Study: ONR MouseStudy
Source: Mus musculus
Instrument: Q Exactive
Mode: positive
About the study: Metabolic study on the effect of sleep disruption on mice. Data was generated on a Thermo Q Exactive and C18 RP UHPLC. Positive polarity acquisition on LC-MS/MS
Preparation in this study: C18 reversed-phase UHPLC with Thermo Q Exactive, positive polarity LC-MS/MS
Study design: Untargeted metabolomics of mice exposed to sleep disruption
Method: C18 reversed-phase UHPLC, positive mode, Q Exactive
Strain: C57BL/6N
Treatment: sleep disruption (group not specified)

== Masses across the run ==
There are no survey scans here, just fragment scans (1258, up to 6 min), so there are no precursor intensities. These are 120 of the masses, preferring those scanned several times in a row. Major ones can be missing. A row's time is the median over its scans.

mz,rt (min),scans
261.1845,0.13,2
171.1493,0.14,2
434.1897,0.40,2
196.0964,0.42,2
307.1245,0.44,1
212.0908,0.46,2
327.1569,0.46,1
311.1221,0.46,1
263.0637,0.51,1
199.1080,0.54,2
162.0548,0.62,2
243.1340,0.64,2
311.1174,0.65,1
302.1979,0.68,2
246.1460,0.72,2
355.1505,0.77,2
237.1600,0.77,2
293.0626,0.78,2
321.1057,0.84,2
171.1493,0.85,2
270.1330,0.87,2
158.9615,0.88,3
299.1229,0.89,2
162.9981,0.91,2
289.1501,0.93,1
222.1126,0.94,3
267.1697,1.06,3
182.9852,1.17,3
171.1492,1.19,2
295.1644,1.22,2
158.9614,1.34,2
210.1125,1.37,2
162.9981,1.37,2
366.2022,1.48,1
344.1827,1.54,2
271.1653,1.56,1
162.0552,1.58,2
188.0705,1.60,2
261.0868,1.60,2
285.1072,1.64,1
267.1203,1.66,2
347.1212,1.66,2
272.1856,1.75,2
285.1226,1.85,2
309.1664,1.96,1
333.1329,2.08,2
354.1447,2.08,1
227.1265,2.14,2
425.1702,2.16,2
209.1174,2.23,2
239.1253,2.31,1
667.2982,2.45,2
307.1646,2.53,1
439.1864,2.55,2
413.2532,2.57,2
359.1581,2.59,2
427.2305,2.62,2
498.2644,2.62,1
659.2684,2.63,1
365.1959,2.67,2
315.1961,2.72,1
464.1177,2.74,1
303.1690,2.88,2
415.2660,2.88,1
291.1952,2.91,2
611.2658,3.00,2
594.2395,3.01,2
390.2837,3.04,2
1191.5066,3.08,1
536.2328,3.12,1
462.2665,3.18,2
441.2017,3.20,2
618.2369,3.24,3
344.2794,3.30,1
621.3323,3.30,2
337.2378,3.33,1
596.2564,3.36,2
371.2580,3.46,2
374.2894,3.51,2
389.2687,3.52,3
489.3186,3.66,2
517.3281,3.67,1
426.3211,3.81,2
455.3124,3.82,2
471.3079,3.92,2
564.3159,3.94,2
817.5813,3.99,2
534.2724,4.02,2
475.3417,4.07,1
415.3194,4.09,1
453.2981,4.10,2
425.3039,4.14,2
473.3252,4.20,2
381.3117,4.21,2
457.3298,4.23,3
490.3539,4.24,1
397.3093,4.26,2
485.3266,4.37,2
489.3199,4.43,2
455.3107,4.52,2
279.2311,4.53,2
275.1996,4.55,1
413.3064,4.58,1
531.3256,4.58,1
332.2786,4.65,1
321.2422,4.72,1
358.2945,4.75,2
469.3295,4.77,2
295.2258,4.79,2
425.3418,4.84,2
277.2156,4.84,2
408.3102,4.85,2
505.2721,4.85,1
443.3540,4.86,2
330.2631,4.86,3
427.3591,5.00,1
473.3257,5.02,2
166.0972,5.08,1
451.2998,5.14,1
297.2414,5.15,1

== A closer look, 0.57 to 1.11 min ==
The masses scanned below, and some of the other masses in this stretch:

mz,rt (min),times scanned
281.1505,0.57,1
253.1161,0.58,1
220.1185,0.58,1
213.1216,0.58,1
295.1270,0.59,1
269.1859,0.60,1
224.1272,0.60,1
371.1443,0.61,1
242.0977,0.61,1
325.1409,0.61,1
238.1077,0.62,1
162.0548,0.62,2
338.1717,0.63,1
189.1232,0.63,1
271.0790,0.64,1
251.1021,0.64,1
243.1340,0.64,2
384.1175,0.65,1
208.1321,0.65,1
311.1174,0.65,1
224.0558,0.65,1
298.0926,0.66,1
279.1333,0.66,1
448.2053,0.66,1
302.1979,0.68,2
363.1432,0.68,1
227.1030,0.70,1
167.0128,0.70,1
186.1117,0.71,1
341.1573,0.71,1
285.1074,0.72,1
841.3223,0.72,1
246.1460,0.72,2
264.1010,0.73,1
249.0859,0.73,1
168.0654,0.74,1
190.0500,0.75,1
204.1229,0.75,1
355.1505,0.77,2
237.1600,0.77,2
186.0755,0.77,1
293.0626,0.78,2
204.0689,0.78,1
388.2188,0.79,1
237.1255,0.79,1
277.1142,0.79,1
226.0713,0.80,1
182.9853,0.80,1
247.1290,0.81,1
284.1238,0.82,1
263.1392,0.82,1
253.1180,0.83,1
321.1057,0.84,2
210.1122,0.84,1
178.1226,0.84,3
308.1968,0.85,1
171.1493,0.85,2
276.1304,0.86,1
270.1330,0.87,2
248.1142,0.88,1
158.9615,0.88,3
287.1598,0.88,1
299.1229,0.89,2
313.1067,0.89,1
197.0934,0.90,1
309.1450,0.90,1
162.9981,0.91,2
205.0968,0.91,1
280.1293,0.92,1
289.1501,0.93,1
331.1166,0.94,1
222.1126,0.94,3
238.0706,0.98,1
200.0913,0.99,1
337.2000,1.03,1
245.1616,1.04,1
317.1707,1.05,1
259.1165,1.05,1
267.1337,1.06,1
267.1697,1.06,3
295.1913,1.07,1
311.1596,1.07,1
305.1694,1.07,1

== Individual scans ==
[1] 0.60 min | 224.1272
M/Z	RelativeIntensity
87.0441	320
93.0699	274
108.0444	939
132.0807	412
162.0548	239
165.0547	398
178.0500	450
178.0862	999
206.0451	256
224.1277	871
Ion formula C12H18NO3+; adduct and structure open.
Fragment ions: 87.0441: C4H7O2+; 93.0699: C7H9+; 108.0444: C6H6NO+; 132.0807: C9H10N+ loss of C3H8O3; 162.0548: C9H8NO2+; 165.0547: C9H9O3+ loss of C3H9N; 178.0862: C10H12NO2+ loss of C2H6O; 224.1277: precursor

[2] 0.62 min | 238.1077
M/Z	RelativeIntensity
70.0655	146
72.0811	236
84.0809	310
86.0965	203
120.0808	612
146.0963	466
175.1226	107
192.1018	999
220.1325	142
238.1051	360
C12H16NO4+; most likely C12H15NO4 as [M+H]+. No structure assigned.
Fragment ions: 70.0655: C4H8N+; 72.0811: C4H10N+; 84.0809: C5H10N+; 86.0965: C5H12N+; 120.0808: C8H10N+; 146.0963: C10H12N+ loss of C2H4O4; 192.1018: C11H14NO2+ loss of CH2O2; 238.1051: precursor

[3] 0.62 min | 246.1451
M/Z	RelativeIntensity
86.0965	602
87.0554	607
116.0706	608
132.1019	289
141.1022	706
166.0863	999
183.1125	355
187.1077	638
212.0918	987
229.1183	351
Ion formula C10H20N3O4+; adduct and structure open.
Fragment ions: 86.0965: C5H12N+; 87.0554: C3H7N2O+; 116.0706: C5H10NO2+; 132.1019: C6H14NO2+; 141.1022: C7H13N2O+; 166.0863: C9H12NO2+; 183.1125: C9H15N2O2+ loss of CH5NO2; 187.1077: C8H15N2O3+ loss of C2H5NO; 229.1183: C10H17N2O4+ loss of NH3

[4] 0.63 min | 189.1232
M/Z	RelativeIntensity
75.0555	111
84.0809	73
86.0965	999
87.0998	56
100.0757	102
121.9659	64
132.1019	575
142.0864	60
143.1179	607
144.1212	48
C8H17N2O3+; most likely C8H16N2O3 as [M+H]+. No structure assigned.
Chance of each structure for C8H16N2O3 [M+H]+: Gly-Ile, CCC(C)C(NC(=O)CN)C(=O)O, p=15%; Gly-Leu, CC(C)CC(NC(=O)CN)C(=O)O, p=12%; something else, p=73%
Fragment ions: 75.0555: C2H7N2O+; 84.0809: C5H10N+; 86.0965: C5H12N+; 100.0757: C5H10NO+ loss of C3H7NO2; 132.1019: C6H14NO2+ loss of C2H3NO; 142.0864: C7H12NO2+ loss of CH5NO; 143.1179: C7H15N2O+ loss of CH2O2

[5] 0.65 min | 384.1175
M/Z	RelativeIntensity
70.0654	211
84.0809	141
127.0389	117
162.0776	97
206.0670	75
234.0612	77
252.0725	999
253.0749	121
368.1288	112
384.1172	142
[M+H]+ of C14H17N5O8: S-N6-succinyladenosine, O=C(O)CC(Nc1ncnc2c1ncn2C1OC(CO)C(O)C1O)C(=O)O.
Chance of each structure for C14H17N5O8 [M+H]+: S-N6-succinyladenosine, O=C(O)CC(Nc1ncnc2c1ncn2C1OC(CO)C(O)C1O)C(=O)O, p=91%; something else, p=9%
Fragment ions: 70.0654: C4H8N+; 84.0809: C5H10N+; 127.0389: C6H7O3+; 162.0776: C7H8N5+; 252.0725: C9H10N5O4+ (*n1cnc2c(NC(CC(=O)O)C(=O)O)ncnc21); 384.1172: precursor

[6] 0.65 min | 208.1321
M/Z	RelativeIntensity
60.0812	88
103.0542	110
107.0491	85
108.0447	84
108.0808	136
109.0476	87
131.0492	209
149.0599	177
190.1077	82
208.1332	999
Ion formula C12H18NO2+; adduct and structure open.
Fragment ions: 60.0812: C3H10N+; 103.0542: C8H7+; 107.0491: C7H7O+; 108.0447: C6H6NO+; 108.0808: C7H10N+; 131.0492: C9H7O+; 149.0599: C9H9O2+ loss of C3H9N; 208.1332: precursor

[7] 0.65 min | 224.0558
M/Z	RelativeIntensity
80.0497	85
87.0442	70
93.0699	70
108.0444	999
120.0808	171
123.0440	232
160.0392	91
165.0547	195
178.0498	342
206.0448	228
C10H10NO5+; most likely C10H9NO5 as [M+H]+. No structure assigned.
Chance of each structure for C10H9NO5 [M+H]+: O=Cc1ccc2n1C(CC(=O)O)C(=O)OC2 (in silico), p=9%; O=C1C=CC(=NC(CC(=O)O)C(=O)O)C=C1 (in silico), p=4%; something else, p=87%
Fragment ions: 80.0497: C5H6N+; 87.0442: C4H7O2+; 93.0699: C7H9+; 108.0444: C6H6NO+; 123.0440: C7H7O2+; 160.0392: C9H6NO2+ loss of CH2O2 + H2O; 165.0547: C9H9O3+ loss of CHNO2; 178.0498: C9H8NO3+ loss of CH2O2; 206.0448: C10H8NO4+ loss of H2O

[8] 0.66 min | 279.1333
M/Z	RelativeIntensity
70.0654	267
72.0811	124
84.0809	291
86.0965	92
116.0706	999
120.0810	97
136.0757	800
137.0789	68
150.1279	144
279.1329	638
Formula C14H18N2O4, ion [M+H]+. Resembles tyrosyl-proline (NC(Cc1ccc(O)cc1)C(=O)N1CCCC1C(=O)O) but not peak for peak; possibly an isomer.
Fragment ions: 70.0654: C4H8N+; 72.0811: C4H10N+; 84.0809: C5H10N+; 86.0965: C5H12N+; 116.0706: C5H10NO2+; 120.0810: C8H10N+; 136.0757: C8H10NO+; 279.1329: precursor

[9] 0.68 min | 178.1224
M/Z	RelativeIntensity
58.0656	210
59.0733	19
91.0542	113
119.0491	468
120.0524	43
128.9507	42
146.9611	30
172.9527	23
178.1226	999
Ion formula C11H16NO+; adduct and structure open.
Chance of each structure for C11H16NO [M]+: (2-formylphenyl)methyl-trimethylazanium, C[N+](C)(C)Cc1ccccc1C=O, p=38%; (3-formylphenyl)methyl-trimethylazanium, C[N+](C)(C)Cc1cccc(C=O)c1, p=18%; trimethyl(phenacyl)azanium, C[N+](C)(C)CC(=O)c1ccccc1, p=8%; (4-formylphenyl)methyl-trimethylazanium, C[N+](C)(C)Cc1ccc(C=O)cc1, p=5%; something else, p=31%
Fragment ions: 58.0656: C3H8N+; 91.0542: C7H7+ loss of C4H9NO; 119.0491: C8H7O+ loss of C3H9N; 178.1226: precursor

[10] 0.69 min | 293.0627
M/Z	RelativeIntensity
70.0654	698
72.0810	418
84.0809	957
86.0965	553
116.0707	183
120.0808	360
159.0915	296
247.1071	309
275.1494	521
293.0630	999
Fragments with one fitting formula: 116.0707 C5H10NO2+, 86.0965 C5H12N+, 84.0809 C5H10N+, 72.0810 C4H10N+, 70.0654 C4H8N+.

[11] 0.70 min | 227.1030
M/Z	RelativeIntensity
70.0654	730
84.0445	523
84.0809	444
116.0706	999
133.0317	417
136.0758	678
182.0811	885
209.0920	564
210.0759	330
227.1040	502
C10H15N2O4+; most likely C10H14N2O4 as [M+H]+. No structure assigned.
Fragment ions: 70.0654: C4H8N+; 84.0445: C4H6NO+; 84.0809: C5H10N+; 116.0706: C5H10NO2+; 136.0758: C8H10NO+ loss of C2H5NO3; 182.0811: C9H12NO3+ loss of CH3NO; 209.0920: C10H13N2O3+ loss of H2O; 210.0759: C10H12NO4+ loss of NH3; 227.1040: precursor

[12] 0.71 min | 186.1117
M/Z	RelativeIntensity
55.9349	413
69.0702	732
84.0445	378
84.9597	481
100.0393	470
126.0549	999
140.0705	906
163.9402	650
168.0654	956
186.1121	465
Ion formula probably C9H16NO3+.

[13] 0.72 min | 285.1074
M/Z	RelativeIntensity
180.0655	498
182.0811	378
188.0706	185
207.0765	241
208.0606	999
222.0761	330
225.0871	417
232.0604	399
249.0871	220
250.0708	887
Ion formula C12H17N2O6+; adduct and structure open.
Fragment ions: 180.0655: C9H10NO3+; 182.0811: C9H12NO3+; 188.0706: C11H10NO2+; 207.0765: C10H11N2O3+ loss of C2H6O3; 208.0606: C10H10NO4+ loss of C2H7NO2; 222.0761: C11H12NO4+ loss of CH5NO2; 225.0871: C10H13N2O4+ loss of C2H4O2; 232.0604: C12H10NO4+ loss of 2 H2O + NH3; 249.0871: C12H13N2O4+ loss of 2 H2O; 250.0708: C12H12NO5+ loss of H2O + NH3

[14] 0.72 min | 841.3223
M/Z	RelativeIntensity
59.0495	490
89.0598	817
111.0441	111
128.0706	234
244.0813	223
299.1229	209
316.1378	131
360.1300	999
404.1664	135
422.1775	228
Fragments with one fitting formula: 89.0598 C4H9O2+, 59.0495 C3H7O+.

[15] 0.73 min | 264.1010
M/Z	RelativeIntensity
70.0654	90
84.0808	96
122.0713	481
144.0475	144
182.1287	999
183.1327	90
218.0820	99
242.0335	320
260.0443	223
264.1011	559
Fragments with one fitting formula: 84.0808 C5H10N+, 70.0654 C4H8N+.

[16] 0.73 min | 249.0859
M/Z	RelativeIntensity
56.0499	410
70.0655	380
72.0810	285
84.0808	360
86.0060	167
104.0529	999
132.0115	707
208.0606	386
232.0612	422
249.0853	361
Elutes with scan 11, and together they fit one molecule, C10H14N2O4, as [M+H]+ there and [M+Na]+ here. That would make the ion C10H14N2NaO4+.
Fragment ions: 56.0499: C3H6N+; 70.0655: C4H8N+; 72.0810: C4H10N+; 84.0808: C5H10N+; 208.0606: C10H10NO4+; 249.0853: precursor

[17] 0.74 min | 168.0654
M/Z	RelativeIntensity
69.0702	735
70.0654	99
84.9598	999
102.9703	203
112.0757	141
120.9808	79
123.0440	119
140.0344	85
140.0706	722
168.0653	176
Ion formula C8H10NO3+; adduct and structure open.
Fragment ions: 69.0702: C5H9+ loss of C3HNO3; 70.0654: C4H8N+ loss of C4H2O3; 112.0757: C6H10NO+ loss of C2O2; 123.0440: C7H7O2+ loss of CH3NO; 140.0344: C6H6NO3+ loss of C2H4; 140.0706: C7H10NO2+ loss of CO; 168.0653: precursor

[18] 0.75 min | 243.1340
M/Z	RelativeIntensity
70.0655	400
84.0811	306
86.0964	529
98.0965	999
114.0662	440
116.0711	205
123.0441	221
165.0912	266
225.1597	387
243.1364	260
Ion formula C11H19N2O4+; adduct and structure open.
Fragment ions: 70.0655: C4H8N+; 84.0811: C5H10N+; 86.0964: C5H12N+; 98.0965: C6H12N+; 116.0711: C5H10NO2+; 123.0441: C7H7O2+; 165.0912: C10H13O2+ loss of CH6N2O2; 243.1364: precursor

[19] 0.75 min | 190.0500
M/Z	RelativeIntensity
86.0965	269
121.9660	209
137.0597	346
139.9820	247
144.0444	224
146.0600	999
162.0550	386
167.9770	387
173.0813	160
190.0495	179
C10H8NO3+; most likely C10H7NO3 as [M+H]+. No structure assigned. Much of the strong signal is not assigned to this ion.

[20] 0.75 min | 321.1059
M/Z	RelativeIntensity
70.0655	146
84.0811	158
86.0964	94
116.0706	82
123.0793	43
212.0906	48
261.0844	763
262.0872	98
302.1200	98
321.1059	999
Ion formula probably C13H18N2NaO6+. Another ion of the same compound would help confirm this.
Fragment ions: 70.0655: C4H8N+; 84.0811: C5H10N+; 86.0964: C5H12N+; 116.0706: C5H10NO2+; 261.0844: C11H14N2NaO4+ loss of C2H4O2; 321.1059: precursor

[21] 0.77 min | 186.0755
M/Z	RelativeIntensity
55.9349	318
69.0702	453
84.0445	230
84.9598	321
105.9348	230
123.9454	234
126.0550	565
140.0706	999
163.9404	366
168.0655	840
C8H12NO4+; most likely C8H11NO4 as [M+H]+. No structure assigned.
Fragment ions: 69.0702: C5H9+; 84.0445: C4H6NO+; 126.0550: C6H8NO2+ loss of C2H4O2; 140.0706: C7H10NO2+ loss of CH2O2; 168.0655: C8H10NO3+ loss of H2O

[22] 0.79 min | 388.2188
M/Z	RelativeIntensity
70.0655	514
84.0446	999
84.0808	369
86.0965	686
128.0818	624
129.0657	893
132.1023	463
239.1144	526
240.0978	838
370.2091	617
Tentatively Gln-Gln-Leu, CC(C)CC(NC(=O)C(CCC(N)=O)NC(=O)C(N)CCC(N)=O)C(=O)O or a related isomer (C16H29N5O6, [M+H]+). Class: Polypeptides.
Chance of each structure for C16H29N5O6 [M+H]+: Gln-Gln-Leu, CC(C)CC(NC(=O)C(CCC(N)=O)NC(=O)C(N)CCC(N)=O)C(=O)O, p=43%; Gln-Gln-Ile, CCC(C)C(NC(=O)C(CCC(N)=O)NC(=O)C(N)CCC(N)=O)C(=O)O, p=10%; something else, p=47%
Fragment ions: 70.0655: C4H8N+; 84.0446: C4H6NO+; 84.0808: C5H10N+; 86.0965: C5H12N+; 128.0818: C5H10N3O+; 129.0657: C5H9N2O2+; 132.1023: C6H14NO2+; 239.1144: C10H15N4O3+; 240.0978: C10H14N3O4+; 370.2091: C16H28N5O5+ loss of H2O

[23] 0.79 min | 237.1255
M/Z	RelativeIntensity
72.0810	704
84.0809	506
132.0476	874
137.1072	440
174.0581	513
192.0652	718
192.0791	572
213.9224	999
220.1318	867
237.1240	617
Ion formula probably C12H17N2O3+.
Fragment ions: 72.0810: C4H10N+; 84.0809: C5H10N+; 137.1072: C8H13N2+; 192.0652: C10H10NO3+ loss of C2H7N; 192.0791: C11H12O3+•; 237.1240: precursor

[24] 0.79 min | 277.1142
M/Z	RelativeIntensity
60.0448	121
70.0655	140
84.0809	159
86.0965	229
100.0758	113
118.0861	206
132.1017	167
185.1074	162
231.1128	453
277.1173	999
Fragments with one fitting formula: 118.0861 C5H12NO2+, 86.0965 C5H12N+, 84.0809 C5H10N+, 70.0655 C4H8N+, 60.0448 C2H6NO+.

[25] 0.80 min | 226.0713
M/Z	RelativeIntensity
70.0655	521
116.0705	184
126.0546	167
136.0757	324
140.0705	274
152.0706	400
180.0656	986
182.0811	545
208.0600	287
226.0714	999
C10H12NO5+; most likely C10H11NO5 as [M+H]+. No structure assigned.
Fragment ions: 70.0655: C4H8N+; 126.0546: C6H8NO2+; 136.0757: C8H10NO+ loss of C2H2O4; 140.0705: C7H10NO2+ loss of C3H2O3; 152.0706: C8H10NO2+ loss of C2H2O3; 180.0656: C9H10NO3+ loss of CH2O2; 182.0811: C9H12NO3+ loss of CO2; 208.0600: C10H10NO4+ loss of H2O; 226.0714: precursor

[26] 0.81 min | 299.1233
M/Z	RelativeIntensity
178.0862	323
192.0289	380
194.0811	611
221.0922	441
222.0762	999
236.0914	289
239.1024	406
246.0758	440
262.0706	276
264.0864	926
Ion formula C13H19N2O6+; adduct and structure open.
Fragment ions: 178.0862: C10H12NO2+; 194.0811: C10H12NO3+; 221.0922: C11H13N2O3+ loss of C2H6O3; 222.0762: C11H12NO4+ loss of C2H7NO2; 236.0914: C12H14NO4+ loss of CH5NO2; 239.1024: C11H15N2O4+ loss of C2H4O2; 246.0758: C13H12NO4+ loss of 2 H2O + NH3; 264.0864: C13H14NO5+ loss of H2O + NH3

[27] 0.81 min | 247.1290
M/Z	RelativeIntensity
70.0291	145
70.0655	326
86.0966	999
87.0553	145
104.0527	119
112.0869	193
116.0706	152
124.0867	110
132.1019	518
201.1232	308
C10H19N2O5+; most likely C10H18N2O5 as [M+H]+. No structure assigned.
Chance of each structure for C10H18N2O5 [M+H]+: Asp-Ile, CCC(C)C(NC(=O)C(N)CC(=O)O)C(=O)O, p=10%; aspartylleucine, CC(C)CC(NC(=O)C(N)CC(=O)O)C(=O)O, p=6%; something else, p=84%
Fragment ions: 70.0291: C3H4NO+; 70.0655: C4H8N+; 86.0966: C5H12N+; 87.0553: C3H7N2O+; 116.0706: C5H10NO2+; 132.1019: C6H14NO2+; 201.1232: C9H17N2O3+ loss of CH2O2

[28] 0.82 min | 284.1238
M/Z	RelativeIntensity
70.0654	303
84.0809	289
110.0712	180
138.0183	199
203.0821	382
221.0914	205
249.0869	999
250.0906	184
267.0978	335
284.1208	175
Ion formula C12H18N3O5+; adduct and structure open.
Fragment ions: 70.0654: C4H8N+; 84.0809: C5H10N+; 110.0712: C5H8N3+; 138.0183: C6H4NO3+; 203.0821: C11H11N2O2+; 221.0914: C11H13N2O3+ loss of CH5NO2; 249.0869: C12H13N2O4+ loss of H2O + NH3; 267.0978: C12H15N2O5+ loss of NH3; 284.1208: precursor

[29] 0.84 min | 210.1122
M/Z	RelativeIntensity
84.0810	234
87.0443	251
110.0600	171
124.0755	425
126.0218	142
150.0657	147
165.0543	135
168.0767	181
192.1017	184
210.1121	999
C11H16NO3+; most likely C11H15NO3 as [M+H]+. No structure assigned.
Fragment ions: 84.0810: C5H10N+; 87.0443: C4H7O2+; 110.0600: C6H8NO+; 124.0755: C7H10NO+ loss of C4H6O2; 165.0543: C9H9O3+ loss of C2H7N; 192.1017: C11H14NO2+ loss of H2O; 210.1121: precursor

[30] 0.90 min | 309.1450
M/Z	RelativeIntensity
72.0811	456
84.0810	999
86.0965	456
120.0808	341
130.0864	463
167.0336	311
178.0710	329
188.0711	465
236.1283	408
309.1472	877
Ranked ion formulas (unconfirmed): C15H21N2O5+ 0.53. Top candidate: [M+H]+ of C15H20N2O5. If C15H21N2O5+: peaks explained: 236.1283 C13H18NO3+, 188.0711 C11H10NO2+, 178.0710 C6H12NO5+, 167.0336 C8H7O4+, 130.0864 C6H12NO2+, 120.0808 C8H10N+, 86.0965 C5H12N+, 84.0810 C5H10N+, 72.0811 C4H10N+.

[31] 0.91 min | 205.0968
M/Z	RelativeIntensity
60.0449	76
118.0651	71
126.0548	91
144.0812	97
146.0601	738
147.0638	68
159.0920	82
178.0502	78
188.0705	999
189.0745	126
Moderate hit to Tryptophan, c1ccc2c(CC(N)C(=O)O)c[nH]c2c1; C11H12N2O2 as [M+H]+. The formula is firmer than the structure. Alternative with the same formula: O=C(O)CNCc1c[nH]c2ccccc12.
Fragment ions: 118.0651: C8H8N+ loss of C3H5NO2; 144.0812: C10H10N+ loss of CH3NO2; 146.0601: C9H8NO+ loss of C2H5NO; 159.0920: C10H11N2+ loss of CH2O2; 188.0705: C11H10NO2+ loss of NH3

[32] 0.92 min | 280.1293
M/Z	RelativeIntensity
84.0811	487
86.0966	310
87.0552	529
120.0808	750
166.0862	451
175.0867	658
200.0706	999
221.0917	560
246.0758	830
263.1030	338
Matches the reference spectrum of asparaginyl-phenylalanine. Formula C13H17N3O4, ion [M+H]+, structure NC(=O)CC(N)C(=O)NC(Cc1ccccc1)C(=O)O.
Fragment ions: 84.0811: C5H10N+; 86.0966: C5H12N+; 87.0552: C3H7N2O+; 120.0808: C8H10N+ phenylalanine immonium; 166.0862: C9H12NO2+ (*NC(Cc1ccccc1)C(=O)O); 175.0867: C10H11N2O+; 200.0706: C12H10NO2+; 221.0917: C11H13N2O3+ (*C(N)C(=O)NC(Cc1ccccc1)C(=O)O); 263.1030: C13H15N2O4+ loss of NH3

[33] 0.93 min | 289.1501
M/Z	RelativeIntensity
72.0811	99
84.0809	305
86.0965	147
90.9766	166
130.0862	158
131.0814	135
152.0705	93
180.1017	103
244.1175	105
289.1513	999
Fragments with one fitting formula: 131.0814 C5H11N2O2+, 86.0965 C5H12N+, 84.0809 C5H10N+, 72.0811 C4H10N+.

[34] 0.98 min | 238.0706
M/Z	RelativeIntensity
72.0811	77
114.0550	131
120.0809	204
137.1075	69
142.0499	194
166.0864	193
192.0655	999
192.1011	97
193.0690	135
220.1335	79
C11H12NO5+; most likely C11H11NO5 as [M+H]+. No structure assigned.
Fragment ions: 114.0550: C5H8NO2+; 120.0809: C8H10N+; 142.0499: C6H8NO3+ loss of C5H4O2; 166.0864: C9H12NO2+ loss of C2O3; 192.0655: C10H10NO3+ loss of CH2O2

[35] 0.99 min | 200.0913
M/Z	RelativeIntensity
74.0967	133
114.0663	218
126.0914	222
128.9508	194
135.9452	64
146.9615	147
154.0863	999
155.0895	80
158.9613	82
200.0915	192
Ion formula C9H14NO4+; adduct and structure open.
Chance of each structure for C9H13NO4 [M+H]+: 1-(2-oxopropanoyl)piperidine-2-carboxylic acid, CC(=O)C(=O)N1CCCCC1C(=O)O, p=14%; something else, p=86%
Fragment ions: 126.0914: C7H12NO+ loss of C2H2O3; 154.0863: C8H12NO2+ loss of CH2O2; 200.0915: precursor

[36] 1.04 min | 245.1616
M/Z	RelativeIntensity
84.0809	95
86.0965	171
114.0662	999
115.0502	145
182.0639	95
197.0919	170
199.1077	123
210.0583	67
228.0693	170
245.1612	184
C10H21N4O3+; most likely C10H20N4O3 as [M+H]+. No structure assigned.
Chance of each structure for C10H20N4O3 [M+H]+: CCC(C)C(NC(=O)CN(C)C(=N)N)C(=O)O, p=16%; CC(C)CC(NC(=O)CN(C)C(=N)N)C(=O)O, p=11%; something else, p=73%
Fragment ions: 84.0809: C5H10N+; 86.0965: C5H12N+; 114.0662: C4H8N3O+; 115.0502: C4H7N2O2+; 199.1077: C9H15N2O3+ loss of CH6N2; 245.1612: precursor

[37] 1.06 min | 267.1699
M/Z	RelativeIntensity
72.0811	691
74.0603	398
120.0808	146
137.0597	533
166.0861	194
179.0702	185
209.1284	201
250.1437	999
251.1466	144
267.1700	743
Ion formula C14H23N2O3+; adduct and structure open. Class: Phenols.
Fragment ions: 72.0811: C4H10N+; 74.0603: C3H8NO+; 120.0808: C8H10N+; 137.0597: C8H9O2+; 166.0861: C9H12NO2+; 179.0702: C10H11O3+ loss of C4H12N2; 209.1284: C11H17N2O2+ loss of C3H6O; 250.1437: C14H20NO3+ loss of NH3; 267.1700: precursor

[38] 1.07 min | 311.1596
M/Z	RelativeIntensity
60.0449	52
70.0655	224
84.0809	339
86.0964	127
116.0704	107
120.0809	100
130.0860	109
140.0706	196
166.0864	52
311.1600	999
Ion formula probably C15H23N2O5+.
Fragment ions: 60.0449: C2H6NO+; 70.0655: C4H8N+; 84.0809: C5H10N+; 86.0964: C5H12N+; 116.0704: C5H10NO2+; 120.0809: C8H10N+; 130.0860: C6H12NO2+; 140.0706: C7H10NO2+; 166.0864: C9H12NO2+; 311.1600: precursor

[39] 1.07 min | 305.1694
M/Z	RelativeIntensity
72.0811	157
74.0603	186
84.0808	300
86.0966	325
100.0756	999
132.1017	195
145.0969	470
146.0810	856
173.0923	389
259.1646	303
C13H25N2O6+; most likely C13H24N2O6 as [M+H]+. No structure assigned.
Chance of each structure for C13H24N2O6 [M+H]+: CCC(C)C(NC(=O)C(NC(C)C(=O)O)C(C)O)C(=O)O (in silico), p=5%; CCC(C)C(NC(=O)C(C)NC(C(=O)O)C(C)O)C(=O)O (in silico), p=5%; something else, p=90%
Fragment ions: 72.0811: C4H10N+; 74.0603: C3H8NO+; 84.0808: C5H10N+; 86.0966: C5H12N+; 100.0756: C5H10NO+; 132.1017: C6H14NO2+; 145.0969: C6H13N2O2+; 146.0810: C6H12NO3+; 173.0923: C7H13N2O3+; 259.1646: C12H23N2O4+ loss of CH2O2

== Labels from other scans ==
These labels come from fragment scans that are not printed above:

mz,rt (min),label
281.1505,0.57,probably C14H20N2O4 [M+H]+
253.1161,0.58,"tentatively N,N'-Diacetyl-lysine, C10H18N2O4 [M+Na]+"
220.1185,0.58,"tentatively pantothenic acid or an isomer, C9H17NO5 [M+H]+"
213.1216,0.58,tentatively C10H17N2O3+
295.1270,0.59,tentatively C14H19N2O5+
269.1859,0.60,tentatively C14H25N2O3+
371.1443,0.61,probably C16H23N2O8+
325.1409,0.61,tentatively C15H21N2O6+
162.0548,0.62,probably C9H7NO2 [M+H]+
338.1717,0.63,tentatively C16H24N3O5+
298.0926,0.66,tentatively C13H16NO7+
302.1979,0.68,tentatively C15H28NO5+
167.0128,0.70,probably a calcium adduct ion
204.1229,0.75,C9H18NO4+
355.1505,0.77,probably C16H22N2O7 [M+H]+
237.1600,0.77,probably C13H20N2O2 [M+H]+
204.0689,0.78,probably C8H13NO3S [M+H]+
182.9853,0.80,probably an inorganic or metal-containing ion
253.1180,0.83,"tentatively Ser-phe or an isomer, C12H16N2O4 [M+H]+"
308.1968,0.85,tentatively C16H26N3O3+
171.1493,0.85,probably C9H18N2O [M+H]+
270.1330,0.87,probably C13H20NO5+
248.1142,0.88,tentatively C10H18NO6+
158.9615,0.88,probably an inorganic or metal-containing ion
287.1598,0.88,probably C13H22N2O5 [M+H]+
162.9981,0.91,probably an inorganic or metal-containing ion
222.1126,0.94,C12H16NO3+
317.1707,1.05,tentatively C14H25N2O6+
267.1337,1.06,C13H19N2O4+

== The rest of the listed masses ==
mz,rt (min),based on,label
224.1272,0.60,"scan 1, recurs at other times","C12H18NO3+ (perhaps background, or a peak's tail)"
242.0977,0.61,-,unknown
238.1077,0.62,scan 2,probably C12H15NO4 [M+H]+
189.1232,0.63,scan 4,probably C8H16N2O3 [M+H]+
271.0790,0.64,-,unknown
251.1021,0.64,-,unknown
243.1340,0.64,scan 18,C11H19N2O4+
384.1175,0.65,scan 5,"S-N6-succinyladenosine, C14H17N5O8 [M+H]+"
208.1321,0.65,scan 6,C12H18NO2+
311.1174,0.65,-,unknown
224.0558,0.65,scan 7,probably C10H9NO5 [M+H]+
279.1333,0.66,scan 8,"tentatively tyrosyl-proline or an isomer, C14H18N2O4 [M+H]+"
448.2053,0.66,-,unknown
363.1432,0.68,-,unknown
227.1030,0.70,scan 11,probably C10H14N2O4 [M+H]+
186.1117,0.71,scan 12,tentatively C9H16NO3+
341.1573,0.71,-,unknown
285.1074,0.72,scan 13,C12H17N2O6+
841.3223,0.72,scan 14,unknown
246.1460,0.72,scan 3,C10H20N3O4+
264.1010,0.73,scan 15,unknown
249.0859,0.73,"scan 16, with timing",probably [M+Na]+ of the molecule that gives 227.1030 (C10H14N2O4)
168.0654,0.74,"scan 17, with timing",probably [M+H-H2O]+ of the molecule that gives 186.0755 (C8H11NO4)
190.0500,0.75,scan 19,probably C10H7NO3 [M+H]+ (the spectrum may be mixed)
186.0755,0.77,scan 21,probably C8H11NO4 [M+H]+
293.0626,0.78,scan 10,unknown
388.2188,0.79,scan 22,"tentatively Gln-Gln-Leu or an isomer, C16H29N5O6 [M+H]+"
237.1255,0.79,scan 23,tentatively C12H17N2O3+
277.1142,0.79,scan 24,unknown
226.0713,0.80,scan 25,probably C10H11NO5 [M+H]+
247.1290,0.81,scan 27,probably C10H18N2O5 [M+H]+
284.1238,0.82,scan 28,C12H18N3O5+
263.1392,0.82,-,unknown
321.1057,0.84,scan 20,tentatively C13H18N2NaO6+
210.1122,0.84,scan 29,probably C11H15NO3 [M+H]+
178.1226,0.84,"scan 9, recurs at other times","C11H16NO+ (perhaps background, or a peak's tail)"
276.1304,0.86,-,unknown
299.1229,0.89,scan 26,C13H19N2O6+
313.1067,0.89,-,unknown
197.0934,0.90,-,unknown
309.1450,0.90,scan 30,unknown
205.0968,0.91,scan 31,"tentatively Tryptophan or an isomer, C11H12N2O2 [M+H]+"
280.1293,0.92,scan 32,"putatively asparaginyl-phenylalanine, C13H17N3O4 [M+H]+"
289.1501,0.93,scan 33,unknown
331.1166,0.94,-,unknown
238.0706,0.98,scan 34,probably C11H11NO5 [M+H]+
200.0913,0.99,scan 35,C9H14NO4+
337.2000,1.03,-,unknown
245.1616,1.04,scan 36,probably C10H20N4O3 [M+H]+
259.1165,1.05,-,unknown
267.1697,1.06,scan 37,C14H23N2O3+
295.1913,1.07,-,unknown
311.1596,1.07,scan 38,tentatively C15H23N2O5+
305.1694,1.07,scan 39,probably C13H24N2O6 [M+H]+

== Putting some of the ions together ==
- At 0.70 min, 2 masses probably come from one molecule, C10H14N2O4: 227.1030 [M+H]+ and 249.0859 [M+Na]+.
- At 0.77 min, 2 masses probably come from one molecule, C8H11NO4: 186.0755 [M+H]+ and 168.0654 [M+H-H2O]+.